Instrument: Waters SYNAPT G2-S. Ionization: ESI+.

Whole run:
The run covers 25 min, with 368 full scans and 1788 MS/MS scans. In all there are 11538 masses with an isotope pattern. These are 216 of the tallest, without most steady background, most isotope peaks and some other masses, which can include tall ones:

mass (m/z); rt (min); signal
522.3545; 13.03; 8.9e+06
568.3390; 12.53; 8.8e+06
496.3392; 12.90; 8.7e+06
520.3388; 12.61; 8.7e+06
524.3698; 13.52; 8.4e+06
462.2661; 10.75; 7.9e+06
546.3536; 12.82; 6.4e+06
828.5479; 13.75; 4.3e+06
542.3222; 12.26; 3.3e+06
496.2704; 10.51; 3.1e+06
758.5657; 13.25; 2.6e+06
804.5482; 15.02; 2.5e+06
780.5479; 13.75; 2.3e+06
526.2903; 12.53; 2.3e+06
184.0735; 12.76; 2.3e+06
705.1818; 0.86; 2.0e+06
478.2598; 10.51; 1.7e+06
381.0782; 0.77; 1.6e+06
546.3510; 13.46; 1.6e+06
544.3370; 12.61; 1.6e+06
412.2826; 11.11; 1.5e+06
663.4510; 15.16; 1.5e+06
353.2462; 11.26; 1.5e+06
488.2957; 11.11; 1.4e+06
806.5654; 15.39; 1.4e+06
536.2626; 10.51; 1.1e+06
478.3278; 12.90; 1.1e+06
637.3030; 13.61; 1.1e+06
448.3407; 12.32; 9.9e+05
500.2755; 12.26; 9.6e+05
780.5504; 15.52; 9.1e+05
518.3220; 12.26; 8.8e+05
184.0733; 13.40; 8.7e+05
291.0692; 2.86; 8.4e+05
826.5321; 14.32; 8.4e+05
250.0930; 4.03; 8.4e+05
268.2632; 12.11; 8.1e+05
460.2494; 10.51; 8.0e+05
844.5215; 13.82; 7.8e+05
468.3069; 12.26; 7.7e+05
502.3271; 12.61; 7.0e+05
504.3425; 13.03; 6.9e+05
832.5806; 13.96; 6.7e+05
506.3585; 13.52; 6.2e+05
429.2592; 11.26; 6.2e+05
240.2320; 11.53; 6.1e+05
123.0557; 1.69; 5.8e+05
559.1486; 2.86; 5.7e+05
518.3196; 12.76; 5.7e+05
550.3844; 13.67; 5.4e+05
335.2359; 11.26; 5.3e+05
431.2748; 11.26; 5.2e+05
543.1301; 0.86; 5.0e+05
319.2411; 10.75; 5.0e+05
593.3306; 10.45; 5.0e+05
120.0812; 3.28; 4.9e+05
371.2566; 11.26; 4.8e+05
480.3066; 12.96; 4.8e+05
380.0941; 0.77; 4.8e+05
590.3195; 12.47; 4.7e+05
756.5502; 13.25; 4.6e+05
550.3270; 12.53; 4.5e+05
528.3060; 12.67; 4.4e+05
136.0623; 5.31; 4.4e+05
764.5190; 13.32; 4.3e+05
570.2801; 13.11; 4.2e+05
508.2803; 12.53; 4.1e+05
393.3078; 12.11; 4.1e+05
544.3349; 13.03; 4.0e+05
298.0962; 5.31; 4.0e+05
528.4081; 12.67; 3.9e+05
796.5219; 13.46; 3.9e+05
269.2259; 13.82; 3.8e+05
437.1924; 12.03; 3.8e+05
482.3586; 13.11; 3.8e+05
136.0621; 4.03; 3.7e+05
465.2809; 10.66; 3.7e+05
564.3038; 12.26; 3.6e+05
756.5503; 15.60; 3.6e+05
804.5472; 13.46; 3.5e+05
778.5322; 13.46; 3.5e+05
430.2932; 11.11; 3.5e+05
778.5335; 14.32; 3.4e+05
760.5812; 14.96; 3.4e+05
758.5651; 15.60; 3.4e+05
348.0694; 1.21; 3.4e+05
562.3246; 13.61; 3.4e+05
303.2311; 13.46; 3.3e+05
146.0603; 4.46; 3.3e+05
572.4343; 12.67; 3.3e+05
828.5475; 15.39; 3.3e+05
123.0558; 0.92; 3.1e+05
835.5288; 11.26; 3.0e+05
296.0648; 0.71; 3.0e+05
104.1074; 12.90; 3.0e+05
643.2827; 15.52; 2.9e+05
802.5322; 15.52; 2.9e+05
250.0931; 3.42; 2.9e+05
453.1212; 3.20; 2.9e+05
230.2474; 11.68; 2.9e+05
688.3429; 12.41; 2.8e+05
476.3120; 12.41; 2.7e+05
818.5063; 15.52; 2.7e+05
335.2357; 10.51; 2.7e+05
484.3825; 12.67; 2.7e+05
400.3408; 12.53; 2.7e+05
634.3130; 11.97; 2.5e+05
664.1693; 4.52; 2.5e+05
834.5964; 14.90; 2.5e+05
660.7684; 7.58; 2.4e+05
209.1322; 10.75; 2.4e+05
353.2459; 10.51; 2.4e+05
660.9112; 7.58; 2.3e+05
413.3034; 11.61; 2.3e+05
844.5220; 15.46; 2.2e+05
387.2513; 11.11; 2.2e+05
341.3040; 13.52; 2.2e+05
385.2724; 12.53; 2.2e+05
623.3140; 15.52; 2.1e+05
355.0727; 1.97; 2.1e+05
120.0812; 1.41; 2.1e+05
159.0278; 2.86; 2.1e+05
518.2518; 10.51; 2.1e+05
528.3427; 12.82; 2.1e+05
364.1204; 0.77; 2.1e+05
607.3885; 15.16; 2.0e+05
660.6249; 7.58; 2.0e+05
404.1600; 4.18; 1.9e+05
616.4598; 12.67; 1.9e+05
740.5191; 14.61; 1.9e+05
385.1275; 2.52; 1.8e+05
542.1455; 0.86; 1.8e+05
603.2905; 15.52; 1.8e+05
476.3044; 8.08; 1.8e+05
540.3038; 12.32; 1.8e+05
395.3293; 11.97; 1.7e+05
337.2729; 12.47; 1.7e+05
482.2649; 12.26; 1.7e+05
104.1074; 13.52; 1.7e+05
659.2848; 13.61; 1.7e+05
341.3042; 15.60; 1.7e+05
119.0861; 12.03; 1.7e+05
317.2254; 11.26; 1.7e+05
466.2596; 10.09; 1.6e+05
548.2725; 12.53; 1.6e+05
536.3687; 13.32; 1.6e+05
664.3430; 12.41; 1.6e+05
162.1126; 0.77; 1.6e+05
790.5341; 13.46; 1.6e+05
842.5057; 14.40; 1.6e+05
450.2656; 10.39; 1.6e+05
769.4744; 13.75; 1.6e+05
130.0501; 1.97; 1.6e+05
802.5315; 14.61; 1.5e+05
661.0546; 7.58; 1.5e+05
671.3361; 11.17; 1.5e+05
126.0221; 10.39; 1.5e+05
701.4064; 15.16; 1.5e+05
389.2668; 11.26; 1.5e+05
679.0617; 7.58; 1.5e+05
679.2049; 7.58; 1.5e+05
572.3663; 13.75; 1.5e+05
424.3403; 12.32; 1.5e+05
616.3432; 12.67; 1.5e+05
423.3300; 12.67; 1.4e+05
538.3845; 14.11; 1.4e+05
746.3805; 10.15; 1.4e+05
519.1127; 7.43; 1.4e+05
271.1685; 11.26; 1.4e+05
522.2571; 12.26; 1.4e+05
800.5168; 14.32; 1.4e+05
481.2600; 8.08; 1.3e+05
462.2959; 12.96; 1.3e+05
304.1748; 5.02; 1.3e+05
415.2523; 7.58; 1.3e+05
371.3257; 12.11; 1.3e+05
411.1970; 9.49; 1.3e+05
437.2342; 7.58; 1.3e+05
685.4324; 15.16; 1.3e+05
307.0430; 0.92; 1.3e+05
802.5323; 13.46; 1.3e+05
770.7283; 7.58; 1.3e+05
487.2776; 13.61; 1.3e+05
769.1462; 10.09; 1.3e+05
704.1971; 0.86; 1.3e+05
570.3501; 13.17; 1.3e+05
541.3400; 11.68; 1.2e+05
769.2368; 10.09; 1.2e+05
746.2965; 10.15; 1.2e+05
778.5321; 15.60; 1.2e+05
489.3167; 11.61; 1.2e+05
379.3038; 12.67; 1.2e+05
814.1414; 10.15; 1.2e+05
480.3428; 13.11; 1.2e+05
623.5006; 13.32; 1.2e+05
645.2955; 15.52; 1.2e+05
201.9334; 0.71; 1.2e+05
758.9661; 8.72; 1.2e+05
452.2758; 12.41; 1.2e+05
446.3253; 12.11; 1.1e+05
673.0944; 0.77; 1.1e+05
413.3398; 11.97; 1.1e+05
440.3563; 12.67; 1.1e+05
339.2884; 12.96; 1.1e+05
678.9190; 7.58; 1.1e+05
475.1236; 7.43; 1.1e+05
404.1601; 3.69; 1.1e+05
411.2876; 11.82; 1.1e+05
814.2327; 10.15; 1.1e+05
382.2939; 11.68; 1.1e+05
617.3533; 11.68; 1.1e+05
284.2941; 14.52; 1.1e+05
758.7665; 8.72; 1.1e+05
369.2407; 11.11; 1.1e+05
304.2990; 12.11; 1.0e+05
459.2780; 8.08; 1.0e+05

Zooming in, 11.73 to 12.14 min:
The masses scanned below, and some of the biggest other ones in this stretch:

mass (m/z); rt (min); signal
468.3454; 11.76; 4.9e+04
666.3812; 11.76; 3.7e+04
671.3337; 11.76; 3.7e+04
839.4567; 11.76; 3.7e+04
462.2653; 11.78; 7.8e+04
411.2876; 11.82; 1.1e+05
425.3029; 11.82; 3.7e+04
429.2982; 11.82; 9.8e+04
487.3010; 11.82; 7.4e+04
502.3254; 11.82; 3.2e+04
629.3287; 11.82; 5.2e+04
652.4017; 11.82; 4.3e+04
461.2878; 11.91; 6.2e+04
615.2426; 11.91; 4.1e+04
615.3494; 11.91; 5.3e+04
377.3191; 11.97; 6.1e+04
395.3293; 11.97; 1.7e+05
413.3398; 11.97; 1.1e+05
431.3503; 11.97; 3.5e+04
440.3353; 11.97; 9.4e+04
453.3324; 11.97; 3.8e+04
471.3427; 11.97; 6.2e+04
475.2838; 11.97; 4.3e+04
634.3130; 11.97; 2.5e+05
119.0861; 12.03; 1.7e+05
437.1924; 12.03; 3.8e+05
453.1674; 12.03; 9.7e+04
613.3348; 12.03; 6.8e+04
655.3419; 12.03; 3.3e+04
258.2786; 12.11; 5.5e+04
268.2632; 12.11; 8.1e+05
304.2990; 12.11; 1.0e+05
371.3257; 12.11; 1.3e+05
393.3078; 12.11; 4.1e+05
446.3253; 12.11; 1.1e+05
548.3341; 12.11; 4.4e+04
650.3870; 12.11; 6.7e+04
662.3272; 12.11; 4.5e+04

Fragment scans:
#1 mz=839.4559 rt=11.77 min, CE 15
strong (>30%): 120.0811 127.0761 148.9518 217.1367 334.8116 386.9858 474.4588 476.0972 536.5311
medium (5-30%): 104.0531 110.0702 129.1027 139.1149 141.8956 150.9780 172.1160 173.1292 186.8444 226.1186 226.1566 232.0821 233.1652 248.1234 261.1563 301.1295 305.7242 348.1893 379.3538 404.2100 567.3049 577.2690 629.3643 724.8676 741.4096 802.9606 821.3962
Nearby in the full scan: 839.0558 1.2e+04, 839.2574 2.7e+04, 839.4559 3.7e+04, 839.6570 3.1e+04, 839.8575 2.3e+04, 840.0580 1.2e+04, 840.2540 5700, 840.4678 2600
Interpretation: Fragments with one fitting formula: 173.1292 C8H17N2O2+, 129.1027 C6H13N2O+, 127.0761 C7H11O2+, 120.0811 C8H10N+. No confident formula. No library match. The spectrum may be mixed.

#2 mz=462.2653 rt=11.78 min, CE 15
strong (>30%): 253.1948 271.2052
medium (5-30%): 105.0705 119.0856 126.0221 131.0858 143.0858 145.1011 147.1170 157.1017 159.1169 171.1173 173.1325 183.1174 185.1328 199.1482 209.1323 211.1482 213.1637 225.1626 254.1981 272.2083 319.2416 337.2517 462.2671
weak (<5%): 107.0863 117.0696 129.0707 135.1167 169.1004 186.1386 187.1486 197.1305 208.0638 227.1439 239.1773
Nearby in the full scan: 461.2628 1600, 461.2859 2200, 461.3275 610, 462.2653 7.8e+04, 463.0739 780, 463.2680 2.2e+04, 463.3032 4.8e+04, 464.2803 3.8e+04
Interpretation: Level 3: related to the [M+H-2H2O]+ ion of (((3a,7a,12a)-3,7,12-trihydroxy-24-oxocholan-22-en-24-yl)amino)ethanesulfonic acid, CC(C=CC(=O)NCCS(=O)(=O)O)C1CCC2C3C(O)CC4CC(O)CCC4(C)C3CC(O)C12C, with -O (-15.9949 Da). (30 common, 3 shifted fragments) Ion formula C26H40NO4S+. Treat the relationship as a lead only.
Annotated peaks:
105.0705 C8H9+
107.0863 C8H11+
126.0221 C2H8NO3S+
131.0858 C10H11+
143.0858 C11H11+
145.1011 C11H13+
147.1170 C11H15+
157.1017 C12H13+
159.1169 C12H15+
171.1173 C13H15+
173.1325 C13H17+
183.1174 C14H15+
185.1328 C14H17+
187.1486 C14H19+
199.1482 C15H19+
209.1323 C16H17+
211.1482 C16H19+
213.1637 C16H21+
227.1439 C16H19O+
253.1948 C19H25+
271.2052 C19H27O+ (loss of C7H13NO3S)
319.2416 C24H31+
337.2517 C24H33O+ (loss of C2H7NO3S)
462.2671 C26H40NO4S+ (precursor)

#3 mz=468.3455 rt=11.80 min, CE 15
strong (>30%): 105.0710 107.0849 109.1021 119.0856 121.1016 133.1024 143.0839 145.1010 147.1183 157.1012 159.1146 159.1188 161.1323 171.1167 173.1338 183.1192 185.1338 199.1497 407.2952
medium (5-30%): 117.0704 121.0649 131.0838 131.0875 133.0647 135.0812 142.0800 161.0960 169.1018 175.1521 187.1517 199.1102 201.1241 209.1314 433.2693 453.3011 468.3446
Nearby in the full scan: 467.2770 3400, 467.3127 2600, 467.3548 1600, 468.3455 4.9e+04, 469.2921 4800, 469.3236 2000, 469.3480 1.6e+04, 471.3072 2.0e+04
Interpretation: Composition C30H46NO3+; not identified further. A better scan would help confirm this. (p = 0.97).
Annotated peaks:
105.0710 C8H9+
107.0849 C8H11+
109.1021 C8H13+
117.0704 C9H9+
119.0856 C9H11+
121.0649 C8H9O+
121.1016 C9H13+
133.0647 C9H9O+
133.1024 C10H13+
135.0812 C9H11O+
145.1010 C11H13+
157.1012 C12H13+
161.0960 C11H13O+
161.1323 C12H17+
169.1018 C13H13+
171.1167 C13H15+
173.1338 C13H17+
185.1338 C14H17+
407.2952 C28H39O2+ (loss of C2H7NO)
468.3446 C30H46NO3+ (precursor)

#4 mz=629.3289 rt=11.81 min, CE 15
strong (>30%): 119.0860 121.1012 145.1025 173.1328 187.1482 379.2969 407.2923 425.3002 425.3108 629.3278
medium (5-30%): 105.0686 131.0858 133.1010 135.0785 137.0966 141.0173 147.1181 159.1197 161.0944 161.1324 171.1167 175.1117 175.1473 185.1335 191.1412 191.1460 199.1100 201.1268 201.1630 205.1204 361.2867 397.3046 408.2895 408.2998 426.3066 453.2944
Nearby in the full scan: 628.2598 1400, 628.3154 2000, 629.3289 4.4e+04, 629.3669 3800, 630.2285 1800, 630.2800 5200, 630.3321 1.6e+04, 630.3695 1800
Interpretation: Fragments with one fitting formula: 173.1328 C13H17+, 171.1167 C13H15+, 161.1324 C12H17+, 137.0966 C9H13O+, 133.1010 C10H13+, 131.0858 C10H11+, 121.1012 C9H13+, 119.0860 C9H11+. Ranked ion formulas (unconfirmed): C29H50N4O9P+, score 0.08. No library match.

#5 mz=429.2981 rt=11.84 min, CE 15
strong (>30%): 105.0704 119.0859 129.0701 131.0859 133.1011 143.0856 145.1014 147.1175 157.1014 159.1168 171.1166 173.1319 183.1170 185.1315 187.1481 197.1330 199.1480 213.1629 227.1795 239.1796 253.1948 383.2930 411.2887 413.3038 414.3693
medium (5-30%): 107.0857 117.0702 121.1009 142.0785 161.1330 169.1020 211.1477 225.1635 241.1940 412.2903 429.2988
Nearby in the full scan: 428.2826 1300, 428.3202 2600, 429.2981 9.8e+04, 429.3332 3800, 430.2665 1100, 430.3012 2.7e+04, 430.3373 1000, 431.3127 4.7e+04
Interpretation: Composition C27H41O4+; not identified further. (p = 0.99).
Annotated peaks:
105.0704 C8H9+
107.0857 C8H11+
117.0702 C9H9+
119.0859 C9H11+
121.1009 C9H13+
129.0701 C10H9+
131.0859 C10H11+
133.1011 C10H13+
142.0785 C11H10+•
143.0856 C11H11+
145.1014 C11H13+
147.1175 C11H15+
157.1014 C12H13+
159.1168 C12H15+
161.1330 C12H17+
169.1020 C13H13+
171.1166 C13H15+
173.1319 C13H17+
183.1170 C14H15+
187.1481 C14H19+
197.1330 C15H17+
199.1480 C15H19+
211.1477 C16H19+
225.1635 C17H21+
227.1795 C17H23+
239.1796 C18H23+ (loss of C9H18O4)
253.1948 C19H25+ (loss of C8H16O4)
411.2887 C27H39O3+ (loss of H2O)
429.2988 C27H41O4+ (precursor)

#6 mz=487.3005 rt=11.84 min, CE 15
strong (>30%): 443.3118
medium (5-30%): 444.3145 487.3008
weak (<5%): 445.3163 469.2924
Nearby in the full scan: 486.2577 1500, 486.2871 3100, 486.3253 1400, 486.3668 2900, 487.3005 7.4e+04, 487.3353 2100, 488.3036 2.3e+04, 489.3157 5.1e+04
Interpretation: Composition C27H44NaO6+; not identified further. Another ion of the same compound would help confirm this.

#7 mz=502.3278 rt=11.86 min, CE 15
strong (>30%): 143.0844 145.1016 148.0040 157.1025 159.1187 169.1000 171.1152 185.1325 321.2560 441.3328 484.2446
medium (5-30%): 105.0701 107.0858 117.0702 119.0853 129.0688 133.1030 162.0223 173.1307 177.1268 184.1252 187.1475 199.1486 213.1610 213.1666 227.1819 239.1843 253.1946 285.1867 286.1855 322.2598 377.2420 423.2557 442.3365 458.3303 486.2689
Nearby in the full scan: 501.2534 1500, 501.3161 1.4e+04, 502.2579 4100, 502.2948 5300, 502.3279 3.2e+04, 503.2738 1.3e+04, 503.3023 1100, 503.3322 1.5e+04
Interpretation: Fragments with one fitting formula: 145.1016 C11H13+, 119.0853 C9H11+, 117.0702 C9H9+, 107.0858 C8H11+, 105.0701 C8H9+. No confident formula. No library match.

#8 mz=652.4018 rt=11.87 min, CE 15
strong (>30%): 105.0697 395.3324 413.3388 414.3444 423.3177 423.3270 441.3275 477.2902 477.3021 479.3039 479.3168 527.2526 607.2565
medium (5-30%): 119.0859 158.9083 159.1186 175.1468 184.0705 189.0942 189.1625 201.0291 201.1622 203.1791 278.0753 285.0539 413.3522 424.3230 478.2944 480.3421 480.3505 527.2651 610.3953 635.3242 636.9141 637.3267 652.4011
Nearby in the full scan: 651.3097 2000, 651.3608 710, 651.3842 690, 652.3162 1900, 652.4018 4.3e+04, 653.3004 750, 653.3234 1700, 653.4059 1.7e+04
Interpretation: Neutral losses: C2H2O to 610.3953. Fragments with one fitting formula: 119.0859 C9H11+, 105.0697 C8H9+. No confident formula. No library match.

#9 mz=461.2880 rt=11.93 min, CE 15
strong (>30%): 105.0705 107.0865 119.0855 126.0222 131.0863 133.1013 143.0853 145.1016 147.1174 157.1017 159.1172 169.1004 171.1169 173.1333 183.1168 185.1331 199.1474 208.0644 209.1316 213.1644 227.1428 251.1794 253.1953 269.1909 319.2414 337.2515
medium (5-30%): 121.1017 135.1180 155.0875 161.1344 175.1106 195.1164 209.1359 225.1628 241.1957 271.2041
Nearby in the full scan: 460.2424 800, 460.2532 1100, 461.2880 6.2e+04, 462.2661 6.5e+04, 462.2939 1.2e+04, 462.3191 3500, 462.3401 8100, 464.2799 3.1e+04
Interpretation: Best ion formula, uncertain: C27H41O6+. The call may need more than this one scan. (p = 0.79).
Annotated peaks:
105.0705 C8H9+
107.0865 C8H11+
119.0855 C9H11+
121.1017 C9H13+
131.0863 C10H11+
133.1013 C10H13+
135.1180 C10H15+
143.0853 C11H11+
145.1016 C11H13+
147.1174 C11H15+
157.1017 C12H13+
159.1172 C12H15+
171.1169 C13H15+
173.1333 C13H17+
183.1168 C14H15+
185.1331 C14H17+
195.1164 C15H15+
213.1644 C16H21+
227.1428 C16H19O+
241.1957 C18H25+
251.1794 C19H23+
253.1953 C19H25+
269.1909 C19H25O+ (loss of C8H16O5)
319.2414 C24H31+

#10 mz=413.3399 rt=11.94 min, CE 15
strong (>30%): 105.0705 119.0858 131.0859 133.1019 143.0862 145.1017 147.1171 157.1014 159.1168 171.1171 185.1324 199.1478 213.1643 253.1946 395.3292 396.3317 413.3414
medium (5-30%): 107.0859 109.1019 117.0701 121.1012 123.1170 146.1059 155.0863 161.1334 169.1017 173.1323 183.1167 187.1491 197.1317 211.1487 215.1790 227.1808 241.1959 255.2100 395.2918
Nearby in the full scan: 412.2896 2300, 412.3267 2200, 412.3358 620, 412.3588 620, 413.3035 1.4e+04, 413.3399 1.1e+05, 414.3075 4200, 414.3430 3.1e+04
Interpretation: Composition C28H45O2+; not identified further. (p = 1.00).
Annotated peaks:
105.0705 C8H9+
107.0859 C8H11+
109.1019 C8H13+
117.0701 C9H9+
119.0858 C9H11+
121.1012 C9H13+
123.1170 C9H15+
131.0859 C10H11+
133.1019 C10H13+
143.0862 C11H11+
145.1017 C11H13+
147.1171 C11H15+
155.0863 C12H11+
157.1014 C12H13+
159.1168 C12H15+
161.1334 C12H17+
169.1017 C13H13+
171.1171 C13H15+
173.1323 C13H17+
183.1167 C14H15+
185.1324 C14H17+
187.1491 C14H19+
199.1478 C15H19+
211.1487 C16H19+
213.1643 C16H21+
215.1790 C16H23+ (loss of C12H22O2)
227.1808 C17H23+ (loss of C11H22O2)
241.1959 C18H25+ (loss of C10H20O2)
253.1946 C19H25+ (loss of C9H20O2)
413.3414 C28H45O2+ (precursor)

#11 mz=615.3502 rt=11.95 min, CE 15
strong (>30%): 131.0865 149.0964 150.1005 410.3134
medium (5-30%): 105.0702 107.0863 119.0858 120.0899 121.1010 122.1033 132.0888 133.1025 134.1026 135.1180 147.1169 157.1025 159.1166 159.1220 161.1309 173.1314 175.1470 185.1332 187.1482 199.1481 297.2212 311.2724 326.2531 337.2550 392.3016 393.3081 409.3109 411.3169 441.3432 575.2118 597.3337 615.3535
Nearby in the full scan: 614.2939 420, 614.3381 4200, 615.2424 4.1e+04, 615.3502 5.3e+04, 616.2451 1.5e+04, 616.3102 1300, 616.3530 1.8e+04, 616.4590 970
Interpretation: Fragments with one fitting formula: 159.1166 C12H15+, 149.0964 C10H13O+, 147.1169 C11H15+, 131.0865 C10H11+, 121.1010 C9H13+, 119.0858 C9H11+, 107.0863 C8H11+, 105.0702 C8H9+. No confident formula. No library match.

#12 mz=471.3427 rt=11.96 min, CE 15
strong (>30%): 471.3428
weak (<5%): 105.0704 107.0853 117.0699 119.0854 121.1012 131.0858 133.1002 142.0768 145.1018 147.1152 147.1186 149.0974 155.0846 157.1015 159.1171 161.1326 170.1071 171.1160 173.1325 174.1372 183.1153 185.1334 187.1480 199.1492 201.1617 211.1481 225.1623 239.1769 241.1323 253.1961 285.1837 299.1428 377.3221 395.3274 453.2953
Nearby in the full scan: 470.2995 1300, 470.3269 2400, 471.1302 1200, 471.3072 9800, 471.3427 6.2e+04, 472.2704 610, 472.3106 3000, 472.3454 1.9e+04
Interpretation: Best ion formula, uncertain: C28H48NaO4+. (p = 0.64).
Annotated peaks:
105.0704 C8H9+
107.0853 C8H11+
117.0699 C9H9+
119.0854 C9H11+
121.1012 C9H13+
131.0858 C10H11+
145.1018 C11H13+
157.1015 C12H13+
159.1171 C12H15+
161.1326 C12H17+
173.1325 C13H17+
185.1334 C14H17+
187.1480 C14H19+
199.1492 C15H19+
211.1481 C16H19+
253.1961 C19H25+
285.1837 C17H26NaO2+ (loss of C11H22O2)
377.3221 C28H41+
471.3428 C28H48NaO4+ (precursor)

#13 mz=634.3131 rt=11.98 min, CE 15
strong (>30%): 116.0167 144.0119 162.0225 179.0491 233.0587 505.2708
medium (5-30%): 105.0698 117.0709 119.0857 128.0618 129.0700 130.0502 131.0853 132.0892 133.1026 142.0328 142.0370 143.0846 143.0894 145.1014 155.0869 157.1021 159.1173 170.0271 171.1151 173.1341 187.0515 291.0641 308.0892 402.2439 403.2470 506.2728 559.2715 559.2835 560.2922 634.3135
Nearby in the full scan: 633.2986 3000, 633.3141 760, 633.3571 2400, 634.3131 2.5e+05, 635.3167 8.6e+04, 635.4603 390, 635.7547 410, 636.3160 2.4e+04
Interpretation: Best ion formula, uncertain: C32H48N3O8S+. (p = 0.58).
Annotated peaks:
105.0698 C8H9+
116.0167 C4H6NOS+
117.0709 C9H9+
119.0857 C9H11+
129.0700 C10H9+
130.0502 C5H8NO3+
131.0853 C10H11+
142.0328 C6H8NOS+
143.0894 C8H15S+
144.0119 C5H6NO2S+
145.1014 C11H13+
157.1021 C12H13+
159.1173 C12H15+
162.0225 C5H8NO3S+
170.0271 C7H8NO2S+
187.0515 C10H7N2O2+
291.0641 C10H15N2O6S+
308.0892 C13H14N3O6+
505.2708 C30H37N2O5+
559.2835 C30H43N2O6S+ (loss of C2H5NO2)
634.3135 C32H48N3O8S+ (precursor)

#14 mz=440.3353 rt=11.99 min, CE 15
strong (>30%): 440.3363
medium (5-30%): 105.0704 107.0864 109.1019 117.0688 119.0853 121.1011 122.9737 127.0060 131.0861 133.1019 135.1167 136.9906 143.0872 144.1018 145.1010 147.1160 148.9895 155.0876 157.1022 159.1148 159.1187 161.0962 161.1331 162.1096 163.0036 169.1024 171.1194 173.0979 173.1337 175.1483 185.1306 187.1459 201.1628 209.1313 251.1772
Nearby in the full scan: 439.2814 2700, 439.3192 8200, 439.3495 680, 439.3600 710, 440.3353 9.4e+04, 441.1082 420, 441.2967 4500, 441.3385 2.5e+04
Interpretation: Best ion formula, uncertain: C25H46NO5+. (p = 0.71).
Annotated peaks:
105.0704 C8H9+
107.0864 C8H11+
109.1019 C8H13+
119.0853 C9H11+
121.1011 C9H13+
131.0861 C10H11+
133.1019 C10H13+
135.1167 C10H15+
144.1018 C7H14NO2+
145.1010 C11H13+
157.1022 C12H13+
161.0962 C11H13O+
161.1331 C12H17+
169.1024 C13H13+
173.1337 C13H17+
175.1483 C13H19+
440.3363 C25H46NO5+ (precursor)

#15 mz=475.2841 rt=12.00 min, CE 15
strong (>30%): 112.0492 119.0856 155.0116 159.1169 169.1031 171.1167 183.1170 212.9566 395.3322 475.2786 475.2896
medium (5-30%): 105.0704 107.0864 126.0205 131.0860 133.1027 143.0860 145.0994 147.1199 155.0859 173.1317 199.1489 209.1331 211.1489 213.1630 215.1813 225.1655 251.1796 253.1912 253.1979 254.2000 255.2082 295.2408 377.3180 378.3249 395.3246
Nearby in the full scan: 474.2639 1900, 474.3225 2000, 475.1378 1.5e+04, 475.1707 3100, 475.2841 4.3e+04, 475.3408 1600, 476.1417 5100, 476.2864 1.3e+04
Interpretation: Fragments with one fitting formula: 171.1167 C13H15+, 159.1169 C12H15+, 155.0859 C12H11+, 143.0860 C11H11+, 131.0860 C10H11+, 119.0856 C9H11+, 107.0864 C8H11+, 105.0704 C8H9+. No confident formula. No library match.

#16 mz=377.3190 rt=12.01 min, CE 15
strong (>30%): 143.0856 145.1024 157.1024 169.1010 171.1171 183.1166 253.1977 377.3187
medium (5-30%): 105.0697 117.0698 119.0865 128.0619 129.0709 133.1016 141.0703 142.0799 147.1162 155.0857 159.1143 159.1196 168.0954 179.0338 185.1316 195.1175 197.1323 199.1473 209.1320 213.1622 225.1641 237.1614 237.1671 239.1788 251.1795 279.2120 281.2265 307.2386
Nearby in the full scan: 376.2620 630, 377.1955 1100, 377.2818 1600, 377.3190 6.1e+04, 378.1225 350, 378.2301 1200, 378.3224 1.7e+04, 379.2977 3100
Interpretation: Comes out with scan 10, and the two masses fit one molecule, C28H44O2, as [M+H]+ there and [M+H-2H2O]+ here. The ion is then C28H41+.
Annotated peaks:
105.0697 C8H9+
117.0698 C9H9+
119.0865 C9H11+
128.0619 C10H8+•
129.0709 C10H9+
133.1016 C10H13+
141.0703 C11H9+
143.0856 C11H11+
145.1024 C11H13+
147.1162 C11H15+
155.0857 C12H11+
157.1024 C12H13+
169.1010 C13H13+
171.1171 C13H15+
183.1166 C14H15+ (loss of C14H26)
195.1175 C15H15+ (loss of C13H26)
197.1323 C15H17+ (loss of C13H24)
209.1320 C16H17+ (loss of C12H24)
225.1641 C17H21+ (loss of C11H20)
251.1795 C19H23+ (loss of C9H18)
279.2120 C21H27+ (loss of C7H14)
281.2265 C21H29+ (loss of C7H12)
377.3187 C28H41+ (precursor)

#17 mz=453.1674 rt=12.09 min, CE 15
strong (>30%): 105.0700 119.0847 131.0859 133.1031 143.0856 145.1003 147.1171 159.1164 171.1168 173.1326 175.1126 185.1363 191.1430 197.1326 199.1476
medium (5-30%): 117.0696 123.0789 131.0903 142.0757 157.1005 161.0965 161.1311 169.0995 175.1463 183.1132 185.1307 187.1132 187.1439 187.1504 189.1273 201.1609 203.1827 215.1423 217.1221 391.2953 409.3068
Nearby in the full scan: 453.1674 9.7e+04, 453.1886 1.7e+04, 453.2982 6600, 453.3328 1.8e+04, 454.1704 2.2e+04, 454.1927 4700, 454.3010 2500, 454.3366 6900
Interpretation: Fragments with one fitting formula: 173.1326 C13H17+, 171.1168 C13H15+, 147.1171 C11H15+, 143.0856 C11H11+, 131.0859 C10H11+, 117.0696 C9H9+, 105.0700 C8H9+. No confident formula. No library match.

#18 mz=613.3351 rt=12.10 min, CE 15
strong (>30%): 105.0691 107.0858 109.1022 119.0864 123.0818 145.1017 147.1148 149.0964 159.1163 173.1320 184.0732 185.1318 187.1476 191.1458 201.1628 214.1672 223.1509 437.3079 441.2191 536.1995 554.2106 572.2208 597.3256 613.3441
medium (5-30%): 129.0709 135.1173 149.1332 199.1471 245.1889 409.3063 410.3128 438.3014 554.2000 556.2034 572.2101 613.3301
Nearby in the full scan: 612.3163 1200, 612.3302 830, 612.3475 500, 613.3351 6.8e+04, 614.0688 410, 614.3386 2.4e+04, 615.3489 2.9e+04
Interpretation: Neutral losses: C6H8O6 to 437.3079. Fragments with one fitting formula: 149.1332 C11H17+, 149.0964 C10H13O+, 145.1017 C11H13+, 135.1173 C10H15+, 129.0709 C10H9+, 119.0864 C9H11+, 109.1022 C8H13+, 107.0858 C8H11+. No confident formula. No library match.

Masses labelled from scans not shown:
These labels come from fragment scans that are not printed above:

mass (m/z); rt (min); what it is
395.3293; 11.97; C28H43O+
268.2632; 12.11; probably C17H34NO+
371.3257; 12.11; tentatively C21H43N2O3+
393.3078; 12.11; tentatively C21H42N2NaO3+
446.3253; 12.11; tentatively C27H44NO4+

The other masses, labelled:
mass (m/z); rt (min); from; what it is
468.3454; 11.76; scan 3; probably C30H46NO3+
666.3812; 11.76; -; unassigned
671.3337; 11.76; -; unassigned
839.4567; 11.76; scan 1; unassigned
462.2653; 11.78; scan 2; C26H40NO4S+
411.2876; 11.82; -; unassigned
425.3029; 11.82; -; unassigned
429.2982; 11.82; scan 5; C27H41O4+
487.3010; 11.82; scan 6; probably C27H44NaO6+
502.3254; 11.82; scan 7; unassigned
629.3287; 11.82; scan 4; unassigned
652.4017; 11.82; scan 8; unassigned
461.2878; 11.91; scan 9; tentatively C27H41O6+
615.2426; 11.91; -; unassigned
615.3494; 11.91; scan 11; unassigned
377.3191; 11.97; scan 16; tentatively C28H41+
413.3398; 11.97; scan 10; C28H45O2+
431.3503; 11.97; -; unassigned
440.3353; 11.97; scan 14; tentatively C25H46NO5+
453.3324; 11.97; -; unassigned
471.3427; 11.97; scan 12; tentatively C28H48NaO4+
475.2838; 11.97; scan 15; unassigned
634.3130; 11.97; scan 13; tentatively C32H48N3O8S+
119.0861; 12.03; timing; probably an in-source fragment of the molecule that gives 634.3130 (tentatively C32H48N3O8S+)
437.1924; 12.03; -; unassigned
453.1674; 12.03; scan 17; unassigned
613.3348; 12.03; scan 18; unassigned
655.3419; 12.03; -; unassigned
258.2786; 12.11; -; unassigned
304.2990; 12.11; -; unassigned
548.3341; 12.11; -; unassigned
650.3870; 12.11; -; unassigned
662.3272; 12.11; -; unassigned